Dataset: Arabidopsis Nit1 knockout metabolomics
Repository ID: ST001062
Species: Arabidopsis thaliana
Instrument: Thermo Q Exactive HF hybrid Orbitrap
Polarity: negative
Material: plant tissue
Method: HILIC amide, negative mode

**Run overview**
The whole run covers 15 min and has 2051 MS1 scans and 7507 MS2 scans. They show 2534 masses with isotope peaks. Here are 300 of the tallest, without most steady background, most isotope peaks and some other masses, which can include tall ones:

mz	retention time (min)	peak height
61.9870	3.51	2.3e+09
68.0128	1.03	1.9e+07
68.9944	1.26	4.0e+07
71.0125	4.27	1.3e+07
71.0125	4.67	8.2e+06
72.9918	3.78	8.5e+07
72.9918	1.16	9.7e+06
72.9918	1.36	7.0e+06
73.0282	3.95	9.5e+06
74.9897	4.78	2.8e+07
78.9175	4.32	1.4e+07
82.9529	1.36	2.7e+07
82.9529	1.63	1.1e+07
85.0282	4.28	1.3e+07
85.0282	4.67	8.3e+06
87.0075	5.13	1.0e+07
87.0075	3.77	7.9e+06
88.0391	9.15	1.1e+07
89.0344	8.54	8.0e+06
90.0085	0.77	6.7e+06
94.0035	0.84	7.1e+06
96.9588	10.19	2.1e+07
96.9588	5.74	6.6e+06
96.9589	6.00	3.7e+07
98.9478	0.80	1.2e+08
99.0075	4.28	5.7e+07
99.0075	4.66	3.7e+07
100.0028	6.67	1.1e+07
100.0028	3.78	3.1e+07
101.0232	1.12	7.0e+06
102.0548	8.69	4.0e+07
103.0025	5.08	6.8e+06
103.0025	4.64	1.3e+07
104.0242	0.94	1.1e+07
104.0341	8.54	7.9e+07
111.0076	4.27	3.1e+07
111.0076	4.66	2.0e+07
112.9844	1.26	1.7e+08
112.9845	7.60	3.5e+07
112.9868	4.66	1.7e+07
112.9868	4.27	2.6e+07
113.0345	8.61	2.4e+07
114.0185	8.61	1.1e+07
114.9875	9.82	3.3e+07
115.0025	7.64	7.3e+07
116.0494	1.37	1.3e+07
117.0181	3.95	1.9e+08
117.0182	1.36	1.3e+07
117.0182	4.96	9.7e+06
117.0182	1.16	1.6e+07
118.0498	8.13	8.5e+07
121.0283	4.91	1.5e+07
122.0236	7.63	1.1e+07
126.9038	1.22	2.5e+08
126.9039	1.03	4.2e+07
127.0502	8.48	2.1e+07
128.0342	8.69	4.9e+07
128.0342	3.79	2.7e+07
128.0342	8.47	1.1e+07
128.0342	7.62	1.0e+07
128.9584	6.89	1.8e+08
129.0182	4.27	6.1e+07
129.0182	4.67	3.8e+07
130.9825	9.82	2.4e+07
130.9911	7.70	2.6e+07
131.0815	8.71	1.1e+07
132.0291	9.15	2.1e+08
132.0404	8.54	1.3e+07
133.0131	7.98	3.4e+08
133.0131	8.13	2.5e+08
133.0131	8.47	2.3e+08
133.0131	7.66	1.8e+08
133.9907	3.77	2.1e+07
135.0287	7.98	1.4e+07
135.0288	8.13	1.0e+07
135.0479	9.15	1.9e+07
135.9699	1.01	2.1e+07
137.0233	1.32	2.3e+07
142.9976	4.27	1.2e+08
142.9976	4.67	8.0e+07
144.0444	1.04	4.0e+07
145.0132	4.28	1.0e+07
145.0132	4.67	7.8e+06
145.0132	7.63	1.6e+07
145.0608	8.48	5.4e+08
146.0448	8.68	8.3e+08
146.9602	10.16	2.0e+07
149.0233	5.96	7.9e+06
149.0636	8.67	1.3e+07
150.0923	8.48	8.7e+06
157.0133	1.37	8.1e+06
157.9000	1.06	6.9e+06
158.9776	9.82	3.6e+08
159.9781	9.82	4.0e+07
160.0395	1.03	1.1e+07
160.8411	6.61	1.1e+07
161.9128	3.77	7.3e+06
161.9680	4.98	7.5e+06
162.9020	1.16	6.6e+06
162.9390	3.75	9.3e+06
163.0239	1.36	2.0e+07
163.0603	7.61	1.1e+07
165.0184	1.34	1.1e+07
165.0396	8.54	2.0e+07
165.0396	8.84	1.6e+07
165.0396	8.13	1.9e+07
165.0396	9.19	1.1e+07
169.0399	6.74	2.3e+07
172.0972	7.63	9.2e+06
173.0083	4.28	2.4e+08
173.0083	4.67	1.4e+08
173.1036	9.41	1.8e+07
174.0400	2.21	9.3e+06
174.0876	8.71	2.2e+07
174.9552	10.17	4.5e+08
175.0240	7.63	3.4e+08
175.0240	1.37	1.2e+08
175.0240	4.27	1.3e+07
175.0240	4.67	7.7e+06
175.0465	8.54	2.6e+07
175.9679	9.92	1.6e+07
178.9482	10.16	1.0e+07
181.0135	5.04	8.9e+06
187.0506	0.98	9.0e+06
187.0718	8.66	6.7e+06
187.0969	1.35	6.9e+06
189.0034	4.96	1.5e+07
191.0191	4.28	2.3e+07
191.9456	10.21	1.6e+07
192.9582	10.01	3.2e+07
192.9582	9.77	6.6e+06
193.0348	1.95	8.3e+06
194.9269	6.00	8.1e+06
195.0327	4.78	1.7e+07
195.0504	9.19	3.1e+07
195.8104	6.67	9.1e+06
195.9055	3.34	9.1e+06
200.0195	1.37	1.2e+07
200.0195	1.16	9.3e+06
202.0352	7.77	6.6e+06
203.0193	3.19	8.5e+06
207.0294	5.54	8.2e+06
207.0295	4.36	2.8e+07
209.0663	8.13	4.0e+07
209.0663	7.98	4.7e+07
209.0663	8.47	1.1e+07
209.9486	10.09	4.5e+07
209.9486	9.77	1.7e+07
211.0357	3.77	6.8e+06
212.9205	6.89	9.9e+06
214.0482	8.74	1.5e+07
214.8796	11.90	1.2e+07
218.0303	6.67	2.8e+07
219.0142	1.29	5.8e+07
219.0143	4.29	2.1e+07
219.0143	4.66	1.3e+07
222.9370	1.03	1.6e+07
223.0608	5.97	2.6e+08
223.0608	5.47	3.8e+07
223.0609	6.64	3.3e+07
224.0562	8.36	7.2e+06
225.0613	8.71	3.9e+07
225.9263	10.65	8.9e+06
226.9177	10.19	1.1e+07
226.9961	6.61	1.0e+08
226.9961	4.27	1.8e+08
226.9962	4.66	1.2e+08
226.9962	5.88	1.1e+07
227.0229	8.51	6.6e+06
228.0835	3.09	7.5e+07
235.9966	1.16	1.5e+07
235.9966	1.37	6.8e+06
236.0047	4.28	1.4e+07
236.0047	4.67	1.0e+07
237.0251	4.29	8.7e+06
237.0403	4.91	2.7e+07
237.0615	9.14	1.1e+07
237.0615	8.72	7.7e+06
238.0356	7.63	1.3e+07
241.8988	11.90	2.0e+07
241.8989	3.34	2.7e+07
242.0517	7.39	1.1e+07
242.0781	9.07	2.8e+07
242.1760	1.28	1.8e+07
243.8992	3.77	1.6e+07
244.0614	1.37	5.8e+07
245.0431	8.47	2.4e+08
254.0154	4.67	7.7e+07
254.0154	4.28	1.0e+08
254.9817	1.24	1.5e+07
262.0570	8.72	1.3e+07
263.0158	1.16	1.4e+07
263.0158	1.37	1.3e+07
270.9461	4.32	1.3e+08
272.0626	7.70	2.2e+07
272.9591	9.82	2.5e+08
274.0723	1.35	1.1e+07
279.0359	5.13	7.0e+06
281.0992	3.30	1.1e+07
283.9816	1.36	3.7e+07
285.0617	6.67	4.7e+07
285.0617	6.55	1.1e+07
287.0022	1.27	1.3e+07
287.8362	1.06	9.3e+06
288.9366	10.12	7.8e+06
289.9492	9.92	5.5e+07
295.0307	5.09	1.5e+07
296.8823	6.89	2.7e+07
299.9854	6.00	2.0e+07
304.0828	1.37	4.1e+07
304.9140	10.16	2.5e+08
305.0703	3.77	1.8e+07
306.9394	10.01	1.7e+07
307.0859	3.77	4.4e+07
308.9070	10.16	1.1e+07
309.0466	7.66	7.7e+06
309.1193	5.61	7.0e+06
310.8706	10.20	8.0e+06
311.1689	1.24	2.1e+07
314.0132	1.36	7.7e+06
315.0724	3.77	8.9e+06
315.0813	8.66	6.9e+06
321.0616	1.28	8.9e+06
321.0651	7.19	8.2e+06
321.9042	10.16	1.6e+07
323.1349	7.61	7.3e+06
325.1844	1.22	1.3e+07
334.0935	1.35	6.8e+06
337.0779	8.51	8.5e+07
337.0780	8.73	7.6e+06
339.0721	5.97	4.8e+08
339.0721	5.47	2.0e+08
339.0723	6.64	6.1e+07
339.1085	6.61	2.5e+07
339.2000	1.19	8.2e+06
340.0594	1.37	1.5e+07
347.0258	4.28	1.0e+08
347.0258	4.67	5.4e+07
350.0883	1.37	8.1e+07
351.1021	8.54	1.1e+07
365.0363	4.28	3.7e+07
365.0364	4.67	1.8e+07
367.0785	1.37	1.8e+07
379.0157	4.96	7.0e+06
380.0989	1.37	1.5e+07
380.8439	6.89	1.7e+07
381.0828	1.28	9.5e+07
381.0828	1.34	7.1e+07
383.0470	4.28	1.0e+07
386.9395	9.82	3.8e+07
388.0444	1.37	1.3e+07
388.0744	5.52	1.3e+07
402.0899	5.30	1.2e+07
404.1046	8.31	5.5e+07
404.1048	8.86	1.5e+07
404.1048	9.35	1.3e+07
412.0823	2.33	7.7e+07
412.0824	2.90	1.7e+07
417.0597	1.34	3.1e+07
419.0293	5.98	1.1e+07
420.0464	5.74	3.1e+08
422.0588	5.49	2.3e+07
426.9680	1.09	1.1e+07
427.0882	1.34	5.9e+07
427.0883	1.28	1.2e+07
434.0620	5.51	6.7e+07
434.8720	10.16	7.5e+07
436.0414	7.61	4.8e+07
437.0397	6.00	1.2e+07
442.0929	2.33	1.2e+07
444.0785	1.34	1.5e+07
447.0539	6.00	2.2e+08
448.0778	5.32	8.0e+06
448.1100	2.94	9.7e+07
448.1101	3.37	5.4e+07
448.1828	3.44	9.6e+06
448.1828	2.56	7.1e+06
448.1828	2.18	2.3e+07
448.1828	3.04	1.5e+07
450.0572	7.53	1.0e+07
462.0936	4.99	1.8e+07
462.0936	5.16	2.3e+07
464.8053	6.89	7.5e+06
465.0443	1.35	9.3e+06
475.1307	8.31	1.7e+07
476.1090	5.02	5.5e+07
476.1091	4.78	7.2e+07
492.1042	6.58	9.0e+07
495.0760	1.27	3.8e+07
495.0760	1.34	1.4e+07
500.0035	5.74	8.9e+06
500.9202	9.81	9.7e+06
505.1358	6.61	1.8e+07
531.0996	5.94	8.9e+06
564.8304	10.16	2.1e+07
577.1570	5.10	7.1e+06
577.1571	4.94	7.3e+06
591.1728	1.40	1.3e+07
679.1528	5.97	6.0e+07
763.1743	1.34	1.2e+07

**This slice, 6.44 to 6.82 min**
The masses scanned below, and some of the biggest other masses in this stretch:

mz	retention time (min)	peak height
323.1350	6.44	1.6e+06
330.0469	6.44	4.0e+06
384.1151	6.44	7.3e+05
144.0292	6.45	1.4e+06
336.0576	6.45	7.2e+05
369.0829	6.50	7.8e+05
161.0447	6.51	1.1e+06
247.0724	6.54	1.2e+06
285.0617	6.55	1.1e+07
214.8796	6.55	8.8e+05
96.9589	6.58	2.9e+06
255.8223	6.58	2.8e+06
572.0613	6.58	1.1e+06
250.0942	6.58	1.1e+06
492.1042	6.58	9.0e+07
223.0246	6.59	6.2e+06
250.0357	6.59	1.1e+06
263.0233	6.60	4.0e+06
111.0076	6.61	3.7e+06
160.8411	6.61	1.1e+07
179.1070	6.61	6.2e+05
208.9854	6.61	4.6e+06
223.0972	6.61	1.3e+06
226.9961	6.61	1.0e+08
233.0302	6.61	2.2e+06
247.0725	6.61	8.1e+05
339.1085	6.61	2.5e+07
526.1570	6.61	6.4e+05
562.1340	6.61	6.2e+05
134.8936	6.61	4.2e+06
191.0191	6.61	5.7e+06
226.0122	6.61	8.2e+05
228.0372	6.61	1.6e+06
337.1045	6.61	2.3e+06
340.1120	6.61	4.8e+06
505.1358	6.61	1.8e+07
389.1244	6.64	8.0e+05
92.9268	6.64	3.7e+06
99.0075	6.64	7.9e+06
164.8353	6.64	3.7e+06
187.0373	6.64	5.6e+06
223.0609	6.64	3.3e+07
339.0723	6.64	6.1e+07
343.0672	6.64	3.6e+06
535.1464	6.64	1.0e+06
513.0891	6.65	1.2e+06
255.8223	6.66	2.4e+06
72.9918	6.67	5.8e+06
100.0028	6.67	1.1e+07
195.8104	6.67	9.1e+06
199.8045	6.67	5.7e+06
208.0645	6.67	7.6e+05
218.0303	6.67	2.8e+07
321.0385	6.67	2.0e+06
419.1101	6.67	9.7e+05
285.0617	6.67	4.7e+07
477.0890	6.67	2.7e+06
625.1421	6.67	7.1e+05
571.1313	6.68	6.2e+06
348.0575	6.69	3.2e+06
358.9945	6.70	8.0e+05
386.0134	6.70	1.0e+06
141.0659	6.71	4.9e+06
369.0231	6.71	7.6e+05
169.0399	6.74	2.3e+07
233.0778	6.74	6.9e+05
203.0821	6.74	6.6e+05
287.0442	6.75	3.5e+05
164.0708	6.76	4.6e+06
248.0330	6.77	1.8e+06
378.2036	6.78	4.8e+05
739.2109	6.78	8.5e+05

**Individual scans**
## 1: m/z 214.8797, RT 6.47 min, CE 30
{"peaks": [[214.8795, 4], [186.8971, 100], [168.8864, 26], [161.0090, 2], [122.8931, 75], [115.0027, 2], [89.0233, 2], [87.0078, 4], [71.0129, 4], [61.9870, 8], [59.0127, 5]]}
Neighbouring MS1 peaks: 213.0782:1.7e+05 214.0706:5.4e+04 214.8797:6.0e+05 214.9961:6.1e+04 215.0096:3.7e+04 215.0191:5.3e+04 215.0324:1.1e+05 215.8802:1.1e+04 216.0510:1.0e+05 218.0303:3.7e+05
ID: Reads as inorganic or metal-containing ion. Estimated probability 0.80.

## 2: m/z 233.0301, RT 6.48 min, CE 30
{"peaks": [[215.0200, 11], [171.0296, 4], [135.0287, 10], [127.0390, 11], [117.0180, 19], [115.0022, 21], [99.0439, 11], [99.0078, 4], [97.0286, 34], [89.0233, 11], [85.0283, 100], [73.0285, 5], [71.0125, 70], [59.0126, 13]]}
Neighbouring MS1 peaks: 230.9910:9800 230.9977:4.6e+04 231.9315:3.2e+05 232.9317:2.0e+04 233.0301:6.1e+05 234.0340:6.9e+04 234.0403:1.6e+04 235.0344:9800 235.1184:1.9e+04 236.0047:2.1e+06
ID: Ion C8H9O8-, likely [M-H]- of C8H10O8; structure open. Estimated probability 0.98.
Assigned peaks:
  59.0126 C2H3O2-
  71.0125 C3H3O2-
  73.0285 C3H5O2-
  85.0283 C4H5O2-
  89.0233 C3H5O3-
  97.0286 C5H5O2-
  99.0078 C4H3O3-
  99.0439 C5H7O2-
  115.0022 C4H3O4-
  117.0180 C4H5O4-
  127.0390 C6H7O3-
  135.0287 C4H7O5- (loss of C4H2O3)
  171.0296 C7H7O5- (loss of CH2O3)

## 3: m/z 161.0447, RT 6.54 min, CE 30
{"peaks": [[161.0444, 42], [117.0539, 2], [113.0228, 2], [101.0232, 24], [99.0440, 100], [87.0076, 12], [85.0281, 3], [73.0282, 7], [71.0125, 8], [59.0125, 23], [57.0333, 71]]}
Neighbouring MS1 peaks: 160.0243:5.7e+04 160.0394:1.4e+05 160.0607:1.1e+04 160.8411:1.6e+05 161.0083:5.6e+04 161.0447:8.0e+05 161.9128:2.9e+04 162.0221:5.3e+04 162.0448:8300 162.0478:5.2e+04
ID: Putatively Meglutol (C6H10O5, [M-H]-): CC(O)(CC(=O)O)CC(=O)O. Compound class: Lipids and lipid-like molecules / Fatty Acyls.
Assigned peaks:
  57.0333 C3H5O-
  59.0125 C2H3O2- acetate or sugar cross-ring ion
  73.0282 C3H5O2- (loss of C3H4O3)
  99.0440 C5H7O2- (loss of CH2O3)
  101.0232 C4H5O3- (piece *C(C)(O)CC(=O)O)
  117.0539 C5H9O3- (loss of CO2)
  161.0444 C6H9O5- precursor

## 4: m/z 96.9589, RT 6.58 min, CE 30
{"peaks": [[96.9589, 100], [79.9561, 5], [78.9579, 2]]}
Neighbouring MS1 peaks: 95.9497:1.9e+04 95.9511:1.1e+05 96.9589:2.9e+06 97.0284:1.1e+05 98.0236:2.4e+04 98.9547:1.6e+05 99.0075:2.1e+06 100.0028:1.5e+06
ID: Reads as inorganic or metal-containing ion. This scan alone may not settle the call. Estimated probability 0.76.

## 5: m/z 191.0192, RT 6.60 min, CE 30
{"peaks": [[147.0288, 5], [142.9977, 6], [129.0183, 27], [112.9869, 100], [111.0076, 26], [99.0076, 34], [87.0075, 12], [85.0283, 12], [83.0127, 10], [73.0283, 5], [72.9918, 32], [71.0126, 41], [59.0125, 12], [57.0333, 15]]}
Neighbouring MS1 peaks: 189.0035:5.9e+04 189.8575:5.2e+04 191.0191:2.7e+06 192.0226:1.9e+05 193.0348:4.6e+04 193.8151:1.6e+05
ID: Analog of Glucono-1,5-lactone (O=C1OC(CO)C(O)C(O)C1O); mass difference +13.9793, +O -H2. Likely C6H8O7, observed as [M-H]-. The scaffold is a hypothesis.
Assigned peaks:
  57.0333 C3H5O-
  59.0125 C2H3O2-
  71.0126 C3H3O2-
  72.9918 C2HO3-
  83.0127 C4H3O2-
  85.0283 C4H5O2-
  87.0075 C3H3O3-
  99.0076 C4H3O3- (loss of C2H4O4)
  111.0076 C5H3O3- (loss of CH4O4)
  112.9869 C4HO4- (loss of C2H6O3)
  129.0183 C5H5O4- (loss of CH2O3)
  142.9977 C5H3O5- (loss of CH4O2)

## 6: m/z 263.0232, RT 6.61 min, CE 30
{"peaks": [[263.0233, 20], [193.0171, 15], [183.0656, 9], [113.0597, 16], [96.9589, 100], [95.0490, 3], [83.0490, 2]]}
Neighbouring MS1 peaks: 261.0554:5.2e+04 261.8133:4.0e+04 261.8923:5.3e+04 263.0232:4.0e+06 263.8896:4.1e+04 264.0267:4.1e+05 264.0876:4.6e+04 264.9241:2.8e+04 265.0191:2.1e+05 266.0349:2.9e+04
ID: Ion C9H11O7S-, likely [M-H]- of C9H12O7S; structure open. Estimated probability 0.79.
Assigned peaks:
  96.9589 HO4S-
  113.0597 C6H9O2-
  183.0656 C9H11O4- (loss of SO3)
  193.0171 C6H9O5S- (loss of C3H2O2)
  263.0233 C9H11O7S- precursor

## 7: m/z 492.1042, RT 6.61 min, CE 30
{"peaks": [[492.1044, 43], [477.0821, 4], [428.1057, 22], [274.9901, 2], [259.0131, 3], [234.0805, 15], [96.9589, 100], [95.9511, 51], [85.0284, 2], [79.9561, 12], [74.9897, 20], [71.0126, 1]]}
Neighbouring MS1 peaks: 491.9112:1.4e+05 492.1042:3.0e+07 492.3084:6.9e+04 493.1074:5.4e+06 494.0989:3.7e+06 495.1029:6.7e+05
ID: Tentative: (Methylsulfinyl)octyl glucosinolate (C16H31NO10S3, [M-H]-), CS(=O)CCCCCCCCC(=NOS(=O)(=O)O)SC1OC(CO)C(O)C(O)C1O, or a close isomer. (Organic oxygen compounds > Organooxygen compounds).
Assigned peaks:
  74.9897 C2H3OS-
  96.9589 HO4S-
  492.1044 C16H30NO10S3- precursor

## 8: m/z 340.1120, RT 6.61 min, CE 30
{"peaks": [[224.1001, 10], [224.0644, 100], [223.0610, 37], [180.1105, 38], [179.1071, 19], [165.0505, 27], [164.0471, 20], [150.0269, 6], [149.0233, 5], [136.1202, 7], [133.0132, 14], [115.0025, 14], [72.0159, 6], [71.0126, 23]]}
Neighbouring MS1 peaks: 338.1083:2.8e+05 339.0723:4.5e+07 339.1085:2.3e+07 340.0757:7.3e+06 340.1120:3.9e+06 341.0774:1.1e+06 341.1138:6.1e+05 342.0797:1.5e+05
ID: Best ion formula, uncertain: C16H19O8-. The selected precursor is its M+1 isotope peak. The spectrum may be mixed.

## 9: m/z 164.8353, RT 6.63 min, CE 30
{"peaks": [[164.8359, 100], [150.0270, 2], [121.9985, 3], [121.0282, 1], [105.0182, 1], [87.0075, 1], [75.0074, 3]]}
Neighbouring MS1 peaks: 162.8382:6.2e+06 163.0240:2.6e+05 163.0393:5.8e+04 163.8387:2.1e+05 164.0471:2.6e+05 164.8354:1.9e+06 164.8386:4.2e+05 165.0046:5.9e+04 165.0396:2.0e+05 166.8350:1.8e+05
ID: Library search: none. Formula: undetermined.

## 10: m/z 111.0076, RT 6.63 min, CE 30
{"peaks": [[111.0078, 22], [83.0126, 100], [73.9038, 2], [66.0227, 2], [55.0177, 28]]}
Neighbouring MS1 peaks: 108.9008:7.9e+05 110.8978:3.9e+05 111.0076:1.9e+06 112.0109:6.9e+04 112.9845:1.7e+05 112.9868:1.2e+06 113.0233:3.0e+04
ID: Ion C5H3O3-, likely [M-H]- of C5H4O3; structure open. Estimated probability 0.80.
Assigned peaks:
  55.0177 C3H3O- (loss of C2O2)
  83.0126 C4H3O2- (loss of CO)
  111.0078 C5H3O3- precursor

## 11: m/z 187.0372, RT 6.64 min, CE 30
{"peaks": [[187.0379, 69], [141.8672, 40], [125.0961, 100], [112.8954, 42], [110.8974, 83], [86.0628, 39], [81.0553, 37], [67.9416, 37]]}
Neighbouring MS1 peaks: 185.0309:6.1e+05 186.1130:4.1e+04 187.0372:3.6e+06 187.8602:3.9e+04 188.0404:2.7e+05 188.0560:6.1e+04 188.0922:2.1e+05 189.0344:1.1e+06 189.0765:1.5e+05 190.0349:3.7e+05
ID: Reads as inorganic or metal-containing ion. Estimated probability 0.80.

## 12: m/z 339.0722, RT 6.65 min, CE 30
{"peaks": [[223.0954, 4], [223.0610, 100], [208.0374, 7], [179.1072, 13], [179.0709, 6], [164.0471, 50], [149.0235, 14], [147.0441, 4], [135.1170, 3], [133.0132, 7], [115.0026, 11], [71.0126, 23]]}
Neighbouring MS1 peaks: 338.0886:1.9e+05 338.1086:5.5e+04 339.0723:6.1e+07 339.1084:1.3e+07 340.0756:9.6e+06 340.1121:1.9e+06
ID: [M-H]- of Sinapoyl malate (C15H16O9); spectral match. COc1cc(C=CC(=O)OC(CC(=O)O)C(=O)O)cc(OC)c1O. Belongs to Phenylpropanoids and polyketides / Cinnamic acids and derivatives.
Assigned peaks:
  71.0126 C3H3O2-
  115.0026 C4H3O4- (piece *C(CC(=O)O)C(=O)O)
  133.0132 C4H5O5- (piece *OC(CC(=O)O)C(=O)O)
  147.0441 C9H7O2-
  149.0235 C8H5O3-
  164.0471 C9H8O3-•
  179.0709 C10H11O3- (piece *C=Cc1cc(OC)c(O)c(OC)c1)

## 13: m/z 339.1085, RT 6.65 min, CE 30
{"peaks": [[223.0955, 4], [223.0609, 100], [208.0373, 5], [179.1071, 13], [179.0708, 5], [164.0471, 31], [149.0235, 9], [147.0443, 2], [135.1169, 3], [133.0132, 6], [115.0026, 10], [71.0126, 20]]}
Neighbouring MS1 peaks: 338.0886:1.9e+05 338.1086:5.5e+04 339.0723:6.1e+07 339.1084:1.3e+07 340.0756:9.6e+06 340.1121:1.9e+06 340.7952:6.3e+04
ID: Ion C16H19O8-, likely [M-H]- of C16H20O8; structure open. Estimated probability 0.84. The spectrum may be mixed.
Assigned peaks:
  71.0126 C3H3O2-
  115.0026 C4H3O4-
  133.0132 C4H5O5-
  149.0235 C8H5O3-
  164.0471 C9H8O3-•
  179.0708 C10H11O3-
  179.1071 C11H15O2-
  223.0609 C11H11O5-

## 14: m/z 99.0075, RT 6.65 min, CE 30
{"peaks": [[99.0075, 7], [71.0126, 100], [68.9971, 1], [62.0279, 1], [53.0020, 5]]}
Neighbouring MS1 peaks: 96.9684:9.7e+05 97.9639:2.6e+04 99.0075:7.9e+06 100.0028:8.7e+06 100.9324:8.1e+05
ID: Ion formula C4H3O3-; adduct and structure open. Estimated probability 0.90.
Assigned peaks:
  53.0020 C3HO- (loss of CH2O2)
  71.0126 C3H3O2- (loss of CO)
  99.0075 C4H3O3- precursor

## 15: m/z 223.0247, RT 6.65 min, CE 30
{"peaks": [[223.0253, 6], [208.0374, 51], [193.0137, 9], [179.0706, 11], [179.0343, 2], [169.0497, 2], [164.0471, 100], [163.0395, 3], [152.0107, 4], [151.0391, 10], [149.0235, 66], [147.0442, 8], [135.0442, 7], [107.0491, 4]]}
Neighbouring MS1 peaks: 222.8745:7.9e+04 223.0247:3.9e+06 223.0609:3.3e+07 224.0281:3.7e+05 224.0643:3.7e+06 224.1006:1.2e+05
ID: Ion C10H7O6-, likely [M-H]- of C10H8O6; structure open. Much of the strong signal is not assigned to this ion. The spectrum may be mixed.

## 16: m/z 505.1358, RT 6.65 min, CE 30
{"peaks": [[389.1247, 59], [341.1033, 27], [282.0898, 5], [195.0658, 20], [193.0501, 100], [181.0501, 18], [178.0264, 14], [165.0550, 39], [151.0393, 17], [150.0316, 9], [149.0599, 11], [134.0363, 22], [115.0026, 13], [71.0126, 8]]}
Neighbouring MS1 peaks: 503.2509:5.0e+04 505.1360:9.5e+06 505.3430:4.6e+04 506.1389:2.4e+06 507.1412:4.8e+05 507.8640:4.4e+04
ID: [M-H]- of C24H26O12; best candidate, uncertain: Feruloylmalate(4-O-8)Coniferyl alcohol-2, COc1cc(C(O)C(CO)Oc2ccc(C=CC(=O)OC(CC(=O)O)C(=O)O)cc2OC)ccc1O. Estimated probability 0.65.
Ranked candidates for C24H26O12 [M-H]-:
  Feruloylmalate(4-O-8)Coniferyl alcohol-2, COc1cc(C(O)C(CO)Oc2ccc(C=CC(=O)OC(CC(=O)O)C(=O)O)cc2OC)ccc1O: 0.65
  none of these: 0.35
Assigned peaks:
  71.0126 C3H3O2-
  115.0026 C4H3O4-
  134.0363 C8H6O2-•
  149.0599 C9H9O2-
  151.0393 C8H7O3-
  165.0550 C9H9O3-
  178.0264 C9H6O4-•
  181.0501 C9H9O4-
  193.0501 C10H9O4-
  195.0658 C10H11O4-

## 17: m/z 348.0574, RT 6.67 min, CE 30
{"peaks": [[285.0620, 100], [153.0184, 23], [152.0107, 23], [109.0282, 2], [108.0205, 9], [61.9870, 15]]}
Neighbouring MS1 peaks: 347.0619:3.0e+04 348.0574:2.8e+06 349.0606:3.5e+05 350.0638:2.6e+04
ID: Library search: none. Formula: undetermined.

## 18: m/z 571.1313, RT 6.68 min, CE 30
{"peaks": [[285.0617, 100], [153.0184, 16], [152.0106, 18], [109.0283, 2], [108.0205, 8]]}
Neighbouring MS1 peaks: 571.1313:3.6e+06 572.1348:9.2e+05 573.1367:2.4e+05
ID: Ion formula C24H27O16-; adduct and structure open.

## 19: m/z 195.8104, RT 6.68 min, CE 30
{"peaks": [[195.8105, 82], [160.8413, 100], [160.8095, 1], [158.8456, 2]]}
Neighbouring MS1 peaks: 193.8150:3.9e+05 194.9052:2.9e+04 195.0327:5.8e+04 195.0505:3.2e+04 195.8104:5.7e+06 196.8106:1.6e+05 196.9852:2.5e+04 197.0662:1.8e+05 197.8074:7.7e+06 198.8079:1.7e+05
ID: Reads as inorganic or metal-containing ion. Estimated probability 0.80.

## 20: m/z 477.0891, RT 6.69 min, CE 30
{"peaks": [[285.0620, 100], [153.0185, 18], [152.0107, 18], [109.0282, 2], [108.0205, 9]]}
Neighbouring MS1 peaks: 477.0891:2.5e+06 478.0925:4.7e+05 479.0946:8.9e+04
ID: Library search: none. Ranked ion formulas (unconfirmed): C19H25O10S2-, score 0.10.

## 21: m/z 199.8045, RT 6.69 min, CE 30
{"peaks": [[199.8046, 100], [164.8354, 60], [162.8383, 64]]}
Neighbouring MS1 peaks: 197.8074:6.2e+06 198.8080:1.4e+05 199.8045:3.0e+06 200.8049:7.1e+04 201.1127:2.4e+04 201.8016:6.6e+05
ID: Reads as inorganic or metal-containing ion. This scan alone may not settle the call. Estimated probability 0.78.

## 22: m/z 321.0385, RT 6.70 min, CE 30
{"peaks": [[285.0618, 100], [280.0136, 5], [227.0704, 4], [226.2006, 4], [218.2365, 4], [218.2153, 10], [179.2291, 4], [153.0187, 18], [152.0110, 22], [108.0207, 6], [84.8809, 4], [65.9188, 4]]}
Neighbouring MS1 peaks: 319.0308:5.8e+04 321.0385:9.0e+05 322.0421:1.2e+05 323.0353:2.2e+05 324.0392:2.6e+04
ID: Best ion formula, uncertain: C12H14ClO8-.

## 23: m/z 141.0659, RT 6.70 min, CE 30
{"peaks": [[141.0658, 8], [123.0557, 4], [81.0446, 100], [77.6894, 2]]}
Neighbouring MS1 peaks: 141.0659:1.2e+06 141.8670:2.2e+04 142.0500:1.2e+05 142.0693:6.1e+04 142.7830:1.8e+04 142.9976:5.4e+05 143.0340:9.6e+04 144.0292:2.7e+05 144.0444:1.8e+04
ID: Ion formula C6H9N2O2-; adduct and structure open. Estimated probability 0.90.
Assigned peaks:
  81.0446 C4H5N2- (loss of C2H4O2)
  123.0557 C6H7N2O- (loss of H2O)
  141.0658 C6H9N2O2- precursor

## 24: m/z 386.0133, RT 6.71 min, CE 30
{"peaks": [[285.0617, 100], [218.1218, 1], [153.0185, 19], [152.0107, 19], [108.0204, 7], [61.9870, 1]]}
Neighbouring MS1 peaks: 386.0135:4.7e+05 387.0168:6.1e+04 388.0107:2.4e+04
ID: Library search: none. Ranked ion formulas (unconfirmed): C13H14N3O5P2S-, score 0.16.

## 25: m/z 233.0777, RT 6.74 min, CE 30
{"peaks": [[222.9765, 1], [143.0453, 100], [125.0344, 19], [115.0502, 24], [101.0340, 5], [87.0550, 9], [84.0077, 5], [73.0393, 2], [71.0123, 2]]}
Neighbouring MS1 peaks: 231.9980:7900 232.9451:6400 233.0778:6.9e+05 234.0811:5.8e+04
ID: [M-H]- of C8H14N2O6; best candidate, uncertain: O=CNCC(=O)NC1OC(CO)C(O)C1O. Estimated probability 0.54. Likely class: Carboxylic acids and derivatives.
Ranked candidates for C8H14N2O6 [M-H]-:
  O=CNCC(=O)NC1OC(CO)C(O)C1O: 0.54
  NC(=O)CN(C=O)C1OC(CO)C(O)C1O: 0.03
  O=CNCC(=O)NC1OCC(O)C(O)C1O (in silico): 0.03
  none of these: 0.40
Assigned peaks:
  84.0077 C3H2NO2-
  87.0550 C3H7N2O-
  101.0340 C3H5N2O2-
  115.0502 C4H7N2O2-
  125.0344 C5H5N2O2-
  143.0453 C5H7N2O3- (loss of C3H6O3)

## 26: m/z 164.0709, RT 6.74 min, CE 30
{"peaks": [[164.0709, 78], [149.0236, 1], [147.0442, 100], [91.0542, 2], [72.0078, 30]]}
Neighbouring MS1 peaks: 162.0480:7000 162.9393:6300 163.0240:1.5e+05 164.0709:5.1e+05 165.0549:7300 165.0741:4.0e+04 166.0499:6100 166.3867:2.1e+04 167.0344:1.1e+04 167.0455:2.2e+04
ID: Phenylalanine, NC(Cc1ccccc1)C(=O)O; C9H11NO2, [M-H]-. No standard was run. Estimated probability 0.97. Likely class: Carboxylic acids and derivatives.
Ranked candidates for C9H11NO2 [M-H]-:
  Phenylalanine, NC(Cc1ccccc1)C(=O)O: 0.97
  none of these: 0.03
Assigned peaks:
  72.0078 C2H2NO2- (loss of C7H8)
  147.0442 C9H7O2- (loss of NH3)
  164.0709 C9H10NO2- precursor

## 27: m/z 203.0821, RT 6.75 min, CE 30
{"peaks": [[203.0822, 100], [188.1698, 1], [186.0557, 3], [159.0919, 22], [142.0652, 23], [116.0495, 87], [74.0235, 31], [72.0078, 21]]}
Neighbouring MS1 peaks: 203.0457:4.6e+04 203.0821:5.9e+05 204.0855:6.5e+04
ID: C11H12N2O2, seen as [M-H]-. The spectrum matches Tryptophan, NC(Cc1c[nH]c2ccccc12)C(=O)O (MSI level 2). Belongs to Indoles and derivatives.
Assigned peaks:
  72.0078 C2H2NO2-
  74.0235 C2H4NO2- glycinate
  116.0495 C8H6N- (piece *c1c[nH]c2ccccc12)
  142.0652 C10H8N- (loss of CH3NO2)
  159.0919 C10H11N2- (loss of CO2)
  186.0557 C11H8NO2- (loss of NH3)
  203.0822 C11H11N2O2- precursor

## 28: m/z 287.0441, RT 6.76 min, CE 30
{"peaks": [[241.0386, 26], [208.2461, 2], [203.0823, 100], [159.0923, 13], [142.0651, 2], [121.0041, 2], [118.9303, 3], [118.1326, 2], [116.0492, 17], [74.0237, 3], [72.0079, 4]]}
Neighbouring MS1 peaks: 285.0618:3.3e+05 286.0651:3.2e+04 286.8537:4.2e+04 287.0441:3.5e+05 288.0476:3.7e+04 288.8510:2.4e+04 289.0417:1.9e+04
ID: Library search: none. Ranked ion formulas (unconfirmed): C11H12ClN2O5-, score 0.08. Small ions: 116.0492 C8H6N-.

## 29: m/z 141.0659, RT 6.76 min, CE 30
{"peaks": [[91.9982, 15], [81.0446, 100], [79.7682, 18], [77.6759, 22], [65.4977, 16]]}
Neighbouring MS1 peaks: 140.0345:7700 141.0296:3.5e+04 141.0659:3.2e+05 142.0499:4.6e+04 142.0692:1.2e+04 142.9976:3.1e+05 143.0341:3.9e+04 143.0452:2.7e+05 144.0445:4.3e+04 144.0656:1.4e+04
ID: Best ion formula, uncertain: C6H9N2O2-. This scan alone may not settle the call. Estimated probability 0.82.
Assigned peaks:
  81.0446 C4H5N2- (loss of C2H4O2)

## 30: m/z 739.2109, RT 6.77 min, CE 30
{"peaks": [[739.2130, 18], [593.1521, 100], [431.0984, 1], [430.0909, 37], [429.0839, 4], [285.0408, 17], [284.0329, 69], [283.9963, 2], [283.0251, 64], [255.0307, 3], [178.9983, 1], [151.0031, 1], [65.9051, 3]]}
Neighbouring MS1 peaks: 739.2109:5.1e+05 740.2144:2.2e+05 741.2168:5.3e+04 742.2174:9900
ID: Ion formula C33H39O19-; adduct and structure open.

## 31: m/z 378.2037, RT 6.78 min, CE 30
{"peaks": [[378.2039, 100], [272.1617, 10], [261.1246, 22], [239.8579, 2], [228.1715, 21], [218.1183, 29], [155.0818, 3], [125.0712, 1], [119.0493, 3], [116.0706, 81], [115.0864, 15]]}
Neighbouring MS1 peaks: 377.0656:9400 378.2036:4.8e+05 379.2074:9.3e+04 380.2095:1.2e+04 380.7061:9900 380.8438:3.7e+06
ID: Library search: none. Ranked ion formulas (unconfirmed): C19H28N3O5-, score 0.56. The first would be C19H29N3O5 as [M-H]-. Under C19H28N3O5-: fragment formulas: 272.1617 C17H22NO2-, 218.1183 C13H16NO2-, 116.0706 C5H10NO2-, 115.0864 C5H11N2O-.

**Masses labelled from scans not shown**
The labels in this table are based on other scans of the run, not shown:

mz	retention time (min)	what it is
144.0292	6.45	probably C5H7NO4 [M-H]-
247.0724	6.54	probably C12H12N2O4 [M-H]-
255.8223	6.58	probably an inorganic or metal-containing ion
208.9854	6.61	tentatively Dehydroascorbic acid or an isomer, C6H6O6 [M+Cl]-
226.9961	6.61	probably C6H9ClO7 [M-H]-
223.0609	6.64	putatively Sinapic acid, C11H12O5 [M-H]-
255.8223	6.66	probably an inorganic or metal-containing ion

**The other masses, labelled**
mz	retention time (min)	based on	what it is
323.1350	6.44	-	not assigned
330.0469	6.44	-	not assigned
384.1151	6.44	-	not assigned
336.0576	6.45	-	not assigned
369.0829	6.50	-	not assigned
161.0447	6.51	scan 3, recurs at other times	putatively Meglutol, C6H10O5 [M-H]- (perhaps background, or a peak's tail)
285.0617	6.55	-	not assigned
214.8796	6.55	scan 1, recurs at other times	probably an inorganic or metal-containing ion (perhaps background, or a peak's tail)
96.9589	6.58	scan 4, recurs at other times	probably an inorganic or metal-containing ion (perhaps background, or a peak's tail)
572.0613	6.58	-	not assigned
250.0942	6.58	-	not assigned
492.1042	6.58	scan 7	tentatively (Methylsulfinyl)octyl glucosinolate or an isomer, C16H31NO10S3 [M-H]-
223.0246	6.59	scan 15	probably C10H8O6 [M-H]- (the spectrum may be mixed)
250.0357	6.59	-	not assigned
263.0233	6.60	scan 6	probably C9H12O7S [M-H]-
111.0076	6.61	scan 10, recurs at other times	probably C5H4O3 [M-H]- (perhaps background, or a peak's tail)
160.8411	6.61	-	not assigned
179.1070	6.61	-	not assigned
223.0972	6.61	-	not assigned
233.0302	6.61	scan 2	probably C8H10O8 [M-H]-
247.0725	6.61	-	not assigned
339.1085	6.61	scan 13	probably C16H20O8 [M-H]- (the spectrum may be mixed)
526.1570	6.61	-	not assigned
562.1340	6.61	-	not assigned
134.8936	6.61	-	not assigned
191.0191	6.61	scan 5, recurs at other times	probably C6H8O7 [M-H]- (perhaps background, or a peak's tail)
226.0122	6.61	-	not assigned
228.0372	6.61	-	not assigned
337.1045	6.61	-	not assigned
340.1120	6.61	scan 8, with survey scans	probably an isotope peak of 339.1085
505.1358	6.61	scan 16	tentatively Feruloylmalate(4-O-8)Coniferyl alcohol-2, C24H26O12 [M-H]-
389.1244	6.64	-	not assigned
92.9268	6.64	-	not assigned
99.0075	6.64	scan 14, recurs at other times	C4H3O3- (perhaps background, or a peak's tail)
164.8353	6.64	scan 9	not assigned
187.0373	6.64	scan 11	probably an inorganic or metal-containing ion
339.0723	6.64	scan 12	putatively Sinapoyl malate, C15H16O9 [M-H]-
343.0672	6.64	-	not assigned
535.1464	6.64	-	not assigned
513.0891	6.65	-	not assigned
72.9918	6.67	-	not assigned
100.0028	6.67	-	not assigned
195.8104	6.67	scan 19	probably an inorganic or metal-containing ion
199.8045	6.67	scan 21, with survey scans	probably an isotope peak of 197.8074
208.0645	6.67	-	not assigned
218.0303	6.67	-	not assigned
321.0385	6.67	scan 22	tentatively C12H14ClO8-, which with 285.0617, 348.0575 and 571.1313 fits [M+Cl]- of C12H14O8
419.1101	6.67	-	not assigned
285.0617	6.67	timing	probably [M-H]- of the molecule that gives 321.0385 (tentatively C12H14O8)
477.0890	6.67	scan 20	not assigned
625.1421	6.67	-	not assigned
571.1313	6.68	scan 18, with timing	probably [2M-H]- of the molecule that gives 321.0385 (tentatively C12H14O8)
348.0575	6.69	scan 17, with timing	probably [M+NO3]- of the molecule that gives 321.0385 (tentatively C12H14O8)
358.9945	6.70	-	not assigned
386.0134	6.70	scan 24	not assigned
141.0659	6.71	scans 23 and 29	C6H9N2O2-
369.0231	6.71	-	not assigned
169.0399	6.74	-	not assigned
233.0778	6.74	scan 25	tentatively O=CNCC(=O)NC1OC(CO)C(O)C1O, C8H14N2O6 [M-H]-
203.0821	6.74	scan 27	putatively Tryptophan, C11H12N2O2 [M-H]-
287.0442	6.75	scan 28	not assigned
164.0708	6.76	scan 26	Phenylalanine, C9H11NO2 [M-H]-
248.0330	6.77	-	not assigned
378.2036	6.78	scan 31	not assigned
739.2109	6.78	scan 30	probably C33H39O19-

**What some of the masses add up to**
- At 6.67 min, 4 masses probably come from one molecule, C12H14O8: 321.0385 [M+Cl]-, 285.0617 [M-H]-, 348.0575 [M+NO3]- and 571.1313 [2M-H]-.